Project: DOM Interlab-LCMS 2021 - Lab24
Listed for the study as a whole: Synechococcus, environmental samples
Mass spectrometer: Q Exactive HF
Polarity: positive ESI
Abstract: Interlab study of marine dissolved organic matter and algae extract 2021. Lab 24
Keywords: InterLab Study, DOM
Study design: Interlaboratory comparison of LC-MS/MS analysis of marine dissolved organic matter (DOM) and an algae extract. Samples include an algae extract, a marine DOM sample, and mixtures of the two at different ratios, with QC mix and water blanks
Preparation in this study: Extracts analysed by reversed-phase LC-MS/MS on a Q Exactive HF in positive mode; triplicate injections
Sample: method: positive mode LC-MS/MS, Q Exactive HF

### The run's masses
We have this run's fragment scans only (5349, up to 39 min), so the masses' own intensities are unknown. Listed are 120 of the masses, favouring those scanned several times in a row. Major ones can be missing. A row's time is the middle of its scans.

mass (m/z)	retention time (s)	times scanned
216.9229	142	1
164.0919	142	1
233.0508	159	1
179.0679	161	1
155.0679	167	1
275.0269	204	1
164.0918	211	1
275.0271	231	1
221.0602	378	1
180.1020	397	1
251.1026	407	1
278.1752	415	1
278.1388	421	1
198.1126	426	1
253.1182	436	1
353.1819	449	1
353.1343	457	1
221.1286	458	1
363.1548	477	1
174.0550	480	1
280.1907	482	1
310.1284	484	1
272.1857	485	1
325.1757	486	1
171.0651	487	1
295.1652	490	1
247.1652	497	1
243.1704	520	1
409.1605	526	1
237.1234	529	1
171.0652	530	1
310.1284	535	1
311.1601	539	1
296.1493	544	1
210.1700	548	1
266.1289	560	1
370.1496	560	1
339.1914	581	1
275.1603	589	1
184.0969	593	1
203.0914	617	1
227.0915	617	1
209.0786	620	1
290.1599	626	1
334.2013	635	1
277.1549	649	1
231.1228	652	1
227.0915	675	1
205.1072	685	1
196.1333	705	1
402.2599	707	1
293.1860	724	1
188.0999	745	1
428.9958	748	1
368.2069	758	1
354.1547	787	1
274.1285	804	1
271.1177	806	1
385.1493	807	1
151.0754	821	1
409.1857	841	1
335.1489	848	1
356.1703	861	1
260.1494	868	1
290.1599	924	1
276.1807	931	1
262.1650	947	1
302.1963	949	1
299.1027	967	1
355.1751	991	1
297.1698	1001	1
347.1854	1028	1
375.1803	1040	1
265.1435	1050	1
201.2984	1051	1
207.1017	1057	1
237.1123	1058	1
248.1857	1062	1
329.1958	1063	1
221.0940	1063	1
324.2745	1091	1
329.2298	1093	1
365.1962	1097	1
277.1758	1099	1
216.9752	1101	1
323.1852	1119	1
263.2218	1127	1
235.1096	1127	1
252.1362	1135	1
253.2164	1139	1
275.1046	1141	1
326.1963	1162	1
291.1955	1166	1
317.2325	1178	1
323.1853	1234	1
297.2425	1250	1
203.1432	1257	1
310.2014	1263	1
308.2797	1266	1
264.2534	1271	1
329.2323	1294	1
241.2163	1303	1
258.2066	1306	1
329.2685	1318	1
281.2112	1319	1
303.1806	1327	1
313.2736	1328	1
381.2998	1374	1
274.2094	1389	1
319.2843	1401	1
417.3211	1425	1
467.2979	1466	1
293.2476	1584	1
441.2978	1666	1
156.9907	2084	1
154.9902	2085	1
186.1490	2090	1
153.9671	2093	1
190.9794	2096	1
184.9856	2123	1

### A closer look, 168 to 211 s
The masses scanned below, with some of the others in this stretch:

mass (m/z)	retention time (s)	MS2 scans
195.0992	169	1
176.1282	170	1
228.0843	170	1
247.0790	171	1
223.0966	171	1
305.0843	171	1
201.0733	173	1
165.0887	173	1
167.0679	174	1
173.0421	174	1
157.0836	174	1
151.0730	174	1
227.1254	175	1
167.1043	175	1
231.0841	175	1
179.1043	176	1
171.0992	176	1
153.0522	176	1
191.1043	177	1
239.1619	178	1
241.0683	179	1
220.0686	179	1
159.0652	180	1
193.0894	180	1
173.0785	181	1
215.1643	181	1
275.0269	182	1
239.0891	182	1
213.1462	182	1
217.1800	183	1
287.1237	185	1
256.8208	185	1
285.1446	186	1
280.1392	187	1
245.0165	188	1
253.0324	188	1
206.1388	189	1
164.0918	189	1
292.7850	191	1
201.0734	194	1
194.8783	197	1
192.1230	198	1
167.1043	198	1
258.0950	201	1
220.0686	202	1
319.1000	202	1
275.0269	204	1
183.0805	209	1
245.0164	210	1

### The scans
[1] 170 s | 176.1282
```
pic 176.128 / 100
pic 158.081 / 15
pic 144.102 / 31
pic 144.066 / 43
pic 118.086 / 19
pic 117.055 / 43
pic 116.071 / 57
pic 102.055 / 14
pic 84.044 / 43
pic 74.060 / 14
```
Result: Losses from the precursor: CH4O to 144.102, C3H9N to 117.055. Ion C8H18NO3+, likely [M+H]+ of C8H17NO3; structure open.

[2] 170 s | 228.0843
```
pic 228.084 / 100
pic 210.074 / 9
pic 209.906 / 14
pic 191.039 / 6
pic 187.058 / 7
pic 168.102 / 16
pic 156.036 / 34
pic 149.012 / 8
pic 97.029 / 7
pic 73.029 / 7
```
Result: Losses from the precursor: H2O to 210.074. Best ion formula, uncertain: C8H15NNaO5+. This spectrum alone may not be enough to confirm it.

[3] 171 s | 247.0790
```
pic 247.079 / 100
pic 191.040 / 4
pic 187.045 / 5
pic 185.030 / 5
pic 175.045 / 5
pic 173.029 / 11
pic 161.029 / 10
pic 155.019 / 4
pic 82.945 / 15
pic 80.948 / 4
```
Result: Formula: undetermined. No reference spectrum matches.

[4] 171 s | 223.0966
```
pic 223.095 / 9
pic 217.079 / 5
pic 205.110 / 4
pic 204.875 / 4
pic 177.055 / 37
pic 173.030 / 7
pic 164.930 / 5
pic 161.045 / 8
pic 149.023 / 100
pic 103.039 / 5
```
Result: Losses from the precursor: C2H6O to 177.055. [M+H]+ of C12H14O4; best candidate, uncertain: Diethyl phthalate, CCOC(=O)c1ccccc1C(=O)OCC.
Candidates for C12H14O4 [M+H]+, with the chance of each: Diethyl phthalate, CCOC(=O)c1ccccc1C(=O)OCC: 57%; not listed: 43%

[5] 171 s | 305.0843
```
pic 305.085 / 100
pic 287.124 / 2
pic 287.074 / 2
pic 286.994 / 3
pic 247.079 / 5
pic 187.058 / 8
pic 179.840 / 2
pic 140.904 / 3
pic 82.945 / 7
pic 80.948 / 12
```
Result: Losses from the precursor: H2O to 287.074. Ion C10H18NaO9+, likely [M+Na]+ of C10H18O9; structure open.

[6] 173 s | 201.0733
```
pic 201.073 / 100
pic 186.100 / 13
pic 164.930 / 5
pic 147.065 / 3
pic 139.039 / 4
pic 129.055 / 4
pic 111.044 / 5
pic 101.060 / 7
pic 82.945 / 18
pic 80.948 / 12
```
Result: Assigned ions: 147.065 C6H11O4+, 129.055 C6H9O3+, 111.044 C6H7O2+, 101.060 C5H9O2+. Best ion formula, uncertain: C7H14NaO5+.

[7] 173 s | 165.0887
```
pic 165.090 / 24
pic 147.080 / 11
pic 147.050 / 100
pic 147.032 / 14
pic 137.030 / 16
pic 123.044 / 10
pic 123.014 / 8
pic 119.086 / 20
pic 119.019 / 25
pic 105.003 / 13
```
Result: Formula: undetermined. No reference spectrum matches.

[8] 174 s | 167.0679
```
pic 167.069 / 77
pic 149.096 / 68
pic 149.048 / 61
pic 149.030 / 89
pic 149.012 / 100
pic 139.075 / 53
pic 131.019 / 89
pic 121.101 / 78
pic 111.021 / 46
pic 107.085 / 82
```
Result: Formula: undetermined. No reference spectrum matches.

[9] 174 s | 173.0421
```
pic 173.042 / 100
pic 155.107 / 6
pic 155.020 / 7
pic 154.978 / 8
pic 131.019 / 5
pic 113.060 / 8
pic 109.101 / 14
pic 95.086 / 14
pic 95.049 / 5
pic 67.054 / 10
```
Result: Formula: undetermined. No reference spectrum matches.

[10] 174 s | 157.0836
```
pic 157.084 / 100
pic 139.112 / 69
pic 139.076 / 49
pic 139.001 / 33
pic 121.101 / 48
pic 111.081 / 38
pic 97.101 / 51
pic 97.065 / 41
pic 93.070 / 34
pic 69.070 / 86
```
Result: Ion C6H14NaO3+, likely [M+Na]+ of C6H14O3; structure open.

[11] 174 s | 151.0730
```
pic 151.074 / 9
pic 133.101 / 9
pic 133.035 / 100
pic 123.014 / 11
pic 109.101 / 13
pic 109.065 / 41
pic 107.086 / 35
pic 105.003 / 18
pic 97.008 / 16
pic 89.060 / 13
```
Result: Peaks explained: 109.065 C7H9O+, 107.086 C8H11+. Ion formula C9H11O2+; adduct and structure open.

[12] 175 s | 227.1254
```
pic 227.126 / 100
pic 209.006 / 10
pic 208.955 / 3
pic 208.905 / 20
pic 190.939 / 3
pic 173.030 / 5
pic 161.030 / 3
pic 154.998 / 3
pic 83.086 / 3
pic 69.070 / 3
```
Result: Fragment formulas: 83.086 C6H11+, 69.070 C5H9+. Best ion formula, uncertain: C10H20NaO4+.

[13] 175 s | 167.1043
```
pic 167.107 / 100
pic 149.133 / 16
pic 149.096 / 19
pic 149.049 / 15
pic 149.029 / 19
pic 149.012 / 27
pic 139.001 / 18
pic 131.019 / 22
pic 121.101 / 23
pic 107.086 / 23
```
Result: Assigned ions: 149.096 C10H13O+, 121.101 C9H13+, 107.086 C8H11+. Ion formula C10H15O2+; adduct and structure open.

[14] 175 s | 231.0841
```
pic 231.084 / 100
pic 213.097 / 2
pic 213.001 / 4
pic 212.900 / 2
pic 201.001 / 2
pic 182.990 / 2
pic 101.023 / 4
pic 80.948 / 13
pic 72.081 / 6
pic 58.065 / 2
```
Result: Best ion formula, uncertain: C8H16NaO6+. This spectrum alone may not be enough to confirm it.

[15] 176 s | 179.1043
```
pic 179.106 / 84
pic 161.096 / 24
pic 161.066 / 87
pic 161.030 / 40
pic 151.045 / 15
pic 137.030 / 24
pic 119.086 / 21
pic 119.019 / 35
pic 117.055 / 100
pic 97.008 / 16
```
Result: By mass alone: 117.055 C5H9O3+. Formula: undetermined. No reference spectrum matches.

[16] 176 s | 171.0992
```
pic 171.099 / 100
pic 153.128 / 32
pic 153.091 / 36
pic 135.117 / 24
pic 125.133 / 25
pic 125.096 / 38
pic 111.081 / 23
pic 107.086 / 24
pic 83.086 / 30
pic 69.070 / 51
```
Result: Formula: undetermined. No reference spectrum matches.

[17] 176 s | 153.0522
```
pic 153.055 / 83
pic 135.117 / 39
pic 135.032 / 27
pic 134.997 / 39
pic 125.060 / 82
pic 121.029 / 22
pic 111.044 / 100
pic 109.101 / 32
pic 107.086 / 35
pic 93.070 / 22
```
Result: By mass alone: 111.044 C6H7O2+. Formula: undetermined. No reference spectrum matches.

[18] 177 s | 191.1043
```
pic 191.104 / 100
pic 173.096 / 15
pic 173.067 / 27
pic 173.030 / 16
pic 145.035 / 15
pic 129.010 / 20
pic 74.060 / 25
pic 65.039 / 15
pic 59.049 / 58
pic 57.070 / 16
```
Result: Best ion formula, uncertain: C10H16NaO2+.

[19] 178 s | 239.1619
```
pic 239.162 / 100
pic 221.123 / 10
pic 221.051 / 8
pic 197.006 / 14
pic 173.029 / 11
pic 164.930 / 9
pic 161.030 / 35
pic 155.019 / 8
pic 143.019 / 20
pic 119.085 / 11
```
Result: Best ion formula, uncertain: C12H24NaO3+. Another ion of the same compound would help confirm this.

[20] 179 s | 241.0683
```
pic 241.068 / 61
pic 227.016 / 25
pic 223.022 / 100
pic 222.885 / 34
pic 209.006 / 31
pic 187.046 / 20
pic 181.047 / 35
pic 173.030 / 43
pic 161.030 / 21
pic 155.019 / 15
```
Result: Losses from the precursor: C2H4O2 to 181.047. Ion formula C9H14NaO6+; adduct and structure open.

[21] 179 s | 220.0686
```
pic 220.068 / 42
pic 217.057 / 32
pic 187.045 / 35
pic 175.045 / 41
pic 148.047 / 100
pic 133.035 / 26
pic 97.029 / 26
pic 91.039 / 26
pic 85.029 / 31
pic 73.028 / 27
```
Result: By mass alone: 97.029 C5H5O2+, 91.039 C3H7O3+, 85.029 C4H5O2+, 73.028 C3H5O2+. Formula: undetermined. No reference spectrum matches.

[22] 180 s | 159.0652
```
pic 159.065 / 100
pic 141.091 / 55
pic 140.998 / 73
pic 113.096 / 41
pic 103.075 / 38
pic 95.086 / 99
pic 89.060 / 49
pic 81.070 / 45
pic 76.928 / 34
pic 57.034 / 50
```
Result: Best ion formula, uncertain: C7H11O4+. A better scan would help confirm this.

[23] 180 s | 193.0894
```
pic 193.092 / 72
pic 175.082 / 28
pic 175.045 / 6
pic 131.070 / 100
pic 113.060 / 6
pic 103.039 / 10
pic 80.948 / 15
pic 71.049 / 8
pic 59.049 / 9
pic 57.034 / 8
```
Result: Candidate ion formulas, none certain: C8H17O3S+ 0.85. Top candidate: [M+H]+ of C8H16O3S. If C8H17O3S+: peaks explained: 131.070 C6H11O3+, 103.039 C4H7O3+. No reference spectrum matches.

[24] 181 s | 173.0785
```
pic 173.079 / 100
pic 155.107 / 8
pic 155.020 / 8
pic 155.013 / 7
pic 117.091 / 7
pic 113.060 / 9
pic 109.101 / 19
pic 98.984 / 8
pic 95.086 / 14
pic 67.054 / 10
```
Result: Ion C6H14NaO4+, likely [M+Na]+ of C6H14O4; structure open.

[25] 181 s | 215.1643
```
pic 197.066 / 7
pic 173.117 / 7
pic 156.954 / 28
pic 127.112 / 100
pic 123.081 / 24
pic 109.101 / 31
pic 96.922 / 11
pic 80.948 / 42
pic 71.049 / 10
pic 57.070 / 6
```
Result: Fragment formulas: 127.112 C8H15O+, 109.101 C8H13+. Best ion formula, uncertain: C12H23O3+.

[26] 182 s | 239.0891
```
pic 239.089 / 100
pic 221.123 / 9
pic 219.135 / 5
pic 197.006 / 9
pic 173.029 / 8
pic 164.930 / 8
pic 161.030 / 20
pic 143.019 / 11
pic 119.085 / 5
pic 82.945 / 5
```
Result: Best ion formula, uncertain: C10H16NaO5+. Another ion of the same compound would help confirm this.

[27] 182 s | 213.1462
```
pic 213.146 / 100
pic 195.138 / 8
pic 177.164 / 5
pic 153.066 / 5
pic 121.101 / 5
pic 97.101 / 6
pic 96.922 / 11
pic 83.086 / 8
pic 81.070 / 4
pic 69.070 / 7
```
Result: Assigned product ions: 121.101 C9H13+, 97.101 C7H13+, 83.086 C6H11+, 69.070 C5H9+. Best ion formula, uncertain: C10H22NaO3+.

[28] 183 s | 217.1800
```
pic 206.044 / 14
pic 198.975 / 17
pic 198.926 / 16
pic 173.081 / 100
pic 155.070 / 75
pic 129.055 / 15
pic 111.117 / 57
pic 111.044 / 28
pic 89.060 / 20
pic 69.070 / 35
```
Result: Ion C12H25O3+, likely [M+H]+ of C12H24O3; structure open.

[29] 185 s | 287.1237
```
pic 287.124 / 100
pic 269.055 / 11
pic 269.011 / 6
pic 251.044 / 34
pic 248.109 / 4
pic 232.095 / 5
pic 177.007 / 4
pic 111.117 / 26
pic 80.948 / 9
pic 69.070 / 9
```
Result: By mass alone: 111.117 C8H15+, 69.070 C5H9+. Formula: undetermined. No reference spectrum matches.

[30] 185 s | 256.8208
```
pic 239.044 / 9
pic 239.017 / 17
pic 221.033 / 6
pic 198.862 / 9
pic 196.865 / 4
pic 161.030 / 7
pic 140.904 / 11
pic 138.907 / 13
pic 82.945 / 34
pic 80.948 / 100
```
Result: Likely inorganic or metal-containing ion.

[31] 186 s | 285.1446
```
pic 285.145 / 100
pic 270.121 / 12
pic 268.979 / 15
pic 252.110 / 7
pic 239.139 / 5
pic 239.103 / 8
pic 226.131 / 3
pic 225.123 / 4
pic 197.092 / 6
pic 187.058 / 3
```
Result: Losses from the precursor: CH2O2 to 239.139, C2H6O to 239.103, C2H4O2 to 225.123. Best ion formula, uncertain: C13H21N2O5+.

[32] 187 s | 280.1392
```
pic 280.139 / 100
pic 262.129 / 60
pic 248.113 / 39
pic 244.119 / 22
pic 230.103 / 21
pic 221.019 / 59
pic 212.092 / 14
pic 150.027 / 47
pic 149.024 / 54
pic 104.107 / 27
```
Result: Losses from the precursor: H2O to 262.129, CH4O to 248.113, 2 H2O to 244.119, C6H8O6 to 104.107. Fragment formulas: 262.129 C11H20NO6+, 248.113 C10H18NO6+, 149.024 C8H5O3+. Ion C11H22NO7+, likely [M+H]+ of C11H21NO7; structure open.

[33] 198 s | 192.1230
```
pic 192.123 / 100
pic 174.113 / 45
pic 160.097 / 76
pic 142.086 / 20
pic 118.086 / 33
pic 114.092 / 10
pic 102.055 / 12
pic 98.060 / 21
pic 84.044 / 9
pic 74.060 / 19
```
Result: Ion C8H18NO4+, likely [M+H]+ of C8H17NO4; structure open.

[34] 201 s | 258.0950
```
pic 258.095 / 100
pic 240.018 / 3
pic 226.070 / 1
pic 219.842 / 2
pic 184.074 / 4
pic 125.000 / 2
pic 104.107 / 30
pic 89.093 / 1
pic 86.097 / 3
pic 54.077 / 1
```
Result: Ion formula C9H17NNaO6+; adduct and structure open. Another ion of the same compound would help confirm this.

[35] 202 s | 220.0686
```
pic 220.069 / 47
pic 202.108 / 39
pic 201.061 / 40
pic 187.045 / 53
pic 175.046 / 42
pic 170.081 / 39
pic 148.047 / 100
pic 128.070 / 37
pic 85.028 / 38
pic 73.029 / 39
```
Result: By mass alone: 128.070 C6H10NO2+, 85.028 C4H5O2+, 73.029 C3H5O2+. Formula: undetermined. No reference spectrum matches.

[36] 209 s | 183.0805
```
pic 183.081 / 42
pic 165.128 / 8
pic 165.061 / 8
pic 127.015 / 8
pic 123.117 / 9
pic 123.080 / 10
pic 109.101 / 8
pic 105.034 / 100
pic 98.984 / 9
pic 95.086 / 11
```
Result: Ion C13H11O+, likely [M+H]+ of C13H10O; structure open.
Candidates for C13H10O [M+H]+, with the chance of each: Benzophenone, O=C(c1ccccc1)c1ccccc1: 36%; not listed: 64%

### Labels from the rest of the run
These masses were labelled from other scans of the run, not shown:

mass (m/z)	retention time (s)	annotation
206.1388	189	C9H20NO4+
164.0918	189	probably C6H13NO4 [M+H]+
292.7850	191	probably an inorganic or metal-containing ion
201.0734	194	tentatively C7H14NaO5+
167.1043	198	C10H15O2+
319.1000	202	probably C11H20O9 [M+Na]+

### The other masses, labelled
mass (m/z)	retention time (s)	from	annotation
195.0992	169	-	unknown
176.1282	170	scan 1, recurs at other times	probably C8H17NO3 [M+H]+ (perhaps background, or a peak's tail)
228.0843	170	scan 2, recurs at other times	tentatively C8H15NNaO5+ (perhaps background, or a peak's tail)
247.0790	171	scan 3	unknown
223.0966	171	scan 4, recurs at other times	tentatively Diethyl phthalate, C12H14O4 [M+H]+, usually a lab contaminant (perhaps background, or a peak's tail)
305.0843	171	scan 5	probably C10H18O9 [M+Na]+
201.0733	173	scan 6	tentatively C7H14NaO5+
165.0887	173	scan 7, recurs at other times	unknown (perhaps background, or a peak's tail)
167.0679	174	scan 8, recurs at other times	unknown (perhaps background, or a peak's tail)
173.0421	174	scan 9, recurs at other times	unknown (perhaps background, or a peak's tail)
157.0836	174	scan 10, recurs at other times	probably C6H14O3 [M+Na]+ (perhaps background, or a peak's tail)
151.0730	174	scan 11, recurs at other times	probably C9H11O2+ (perhaps background, or a peak's tail)
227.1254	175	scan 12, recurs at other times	tentatively C10H20NaO4+ (perhaps background, or a peak's tail)
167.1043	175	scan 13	C10H15O2+
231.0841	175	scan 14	tentatively C8H16NaO6+
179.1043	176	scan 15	unknown
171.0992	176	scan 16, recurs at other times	unknown (perhaps background, or a peak's tail)
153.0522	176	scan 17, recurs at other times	unknown (perhaps background, or a peak's tail)
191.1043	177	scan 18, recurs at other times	tentatively C10H16NaO2+ (perhaps background, or a peak's tail)
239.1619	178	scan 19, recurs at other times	tentatively C12H24NaO3+ (perhaps background, or a peak's tail)
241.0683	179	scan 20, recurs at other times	probably C9H14NaO6+ (perhaps background, or a peak's tail)
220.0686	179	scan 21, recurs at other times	unknown (perhaps background, or a peak's tail)
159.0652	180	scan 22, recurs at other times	tentatively C7H11O4+ (perhaps background, or a peak's tail)
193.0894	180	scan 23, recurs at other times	unknown (perhaps background, or a peak's tail)
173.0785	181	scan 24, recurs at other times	probably C6H14O4 [M+Na]+ (perhaps background, or a peak's tail)
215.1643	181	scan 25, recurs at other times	tentatively C12H23O3+ (perhaps background, or a peak's tail)
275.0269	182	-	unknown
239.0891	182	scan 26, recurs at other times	tentatively C10H16NaO5+ (perhaps background, or a peak's tail)
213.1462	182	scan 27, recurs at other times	tentatively C10H22NaO3+ (perhaps background, or a peak's tail)
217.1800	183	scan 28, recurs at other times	probably C12H24O3 [M+H]+ (perhaps background, or a peak's tail)
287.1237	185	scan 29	unknown
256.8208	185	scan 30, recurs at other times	probably an inorganic or metal-containing ion (perhaps background, or a peak's tail)
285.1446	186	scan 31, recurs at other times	tentatively C13H21N2O5+ (perhaps background, or a peak's tail)
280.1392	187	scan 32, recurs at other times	probably C11H21NO7 [M+H]+ (perhaps background, or a peak's tail)
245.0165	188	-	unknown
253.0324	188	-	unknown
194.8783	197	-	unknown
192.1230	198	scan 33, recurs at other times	probably C8H17NO4 [M+H]+ (perhaps background, or a peak's tail)
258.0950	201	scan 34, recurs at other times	probably C9H17NNaO6+ (perhaps background, or a peak's tail)
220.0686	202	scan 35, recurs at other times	unknown (perhaps background, or a peak's tail)
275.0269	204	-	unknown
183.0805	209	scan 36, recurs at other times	probably C13H10O [M+H]+ (perhaps background, or a peak's tail)
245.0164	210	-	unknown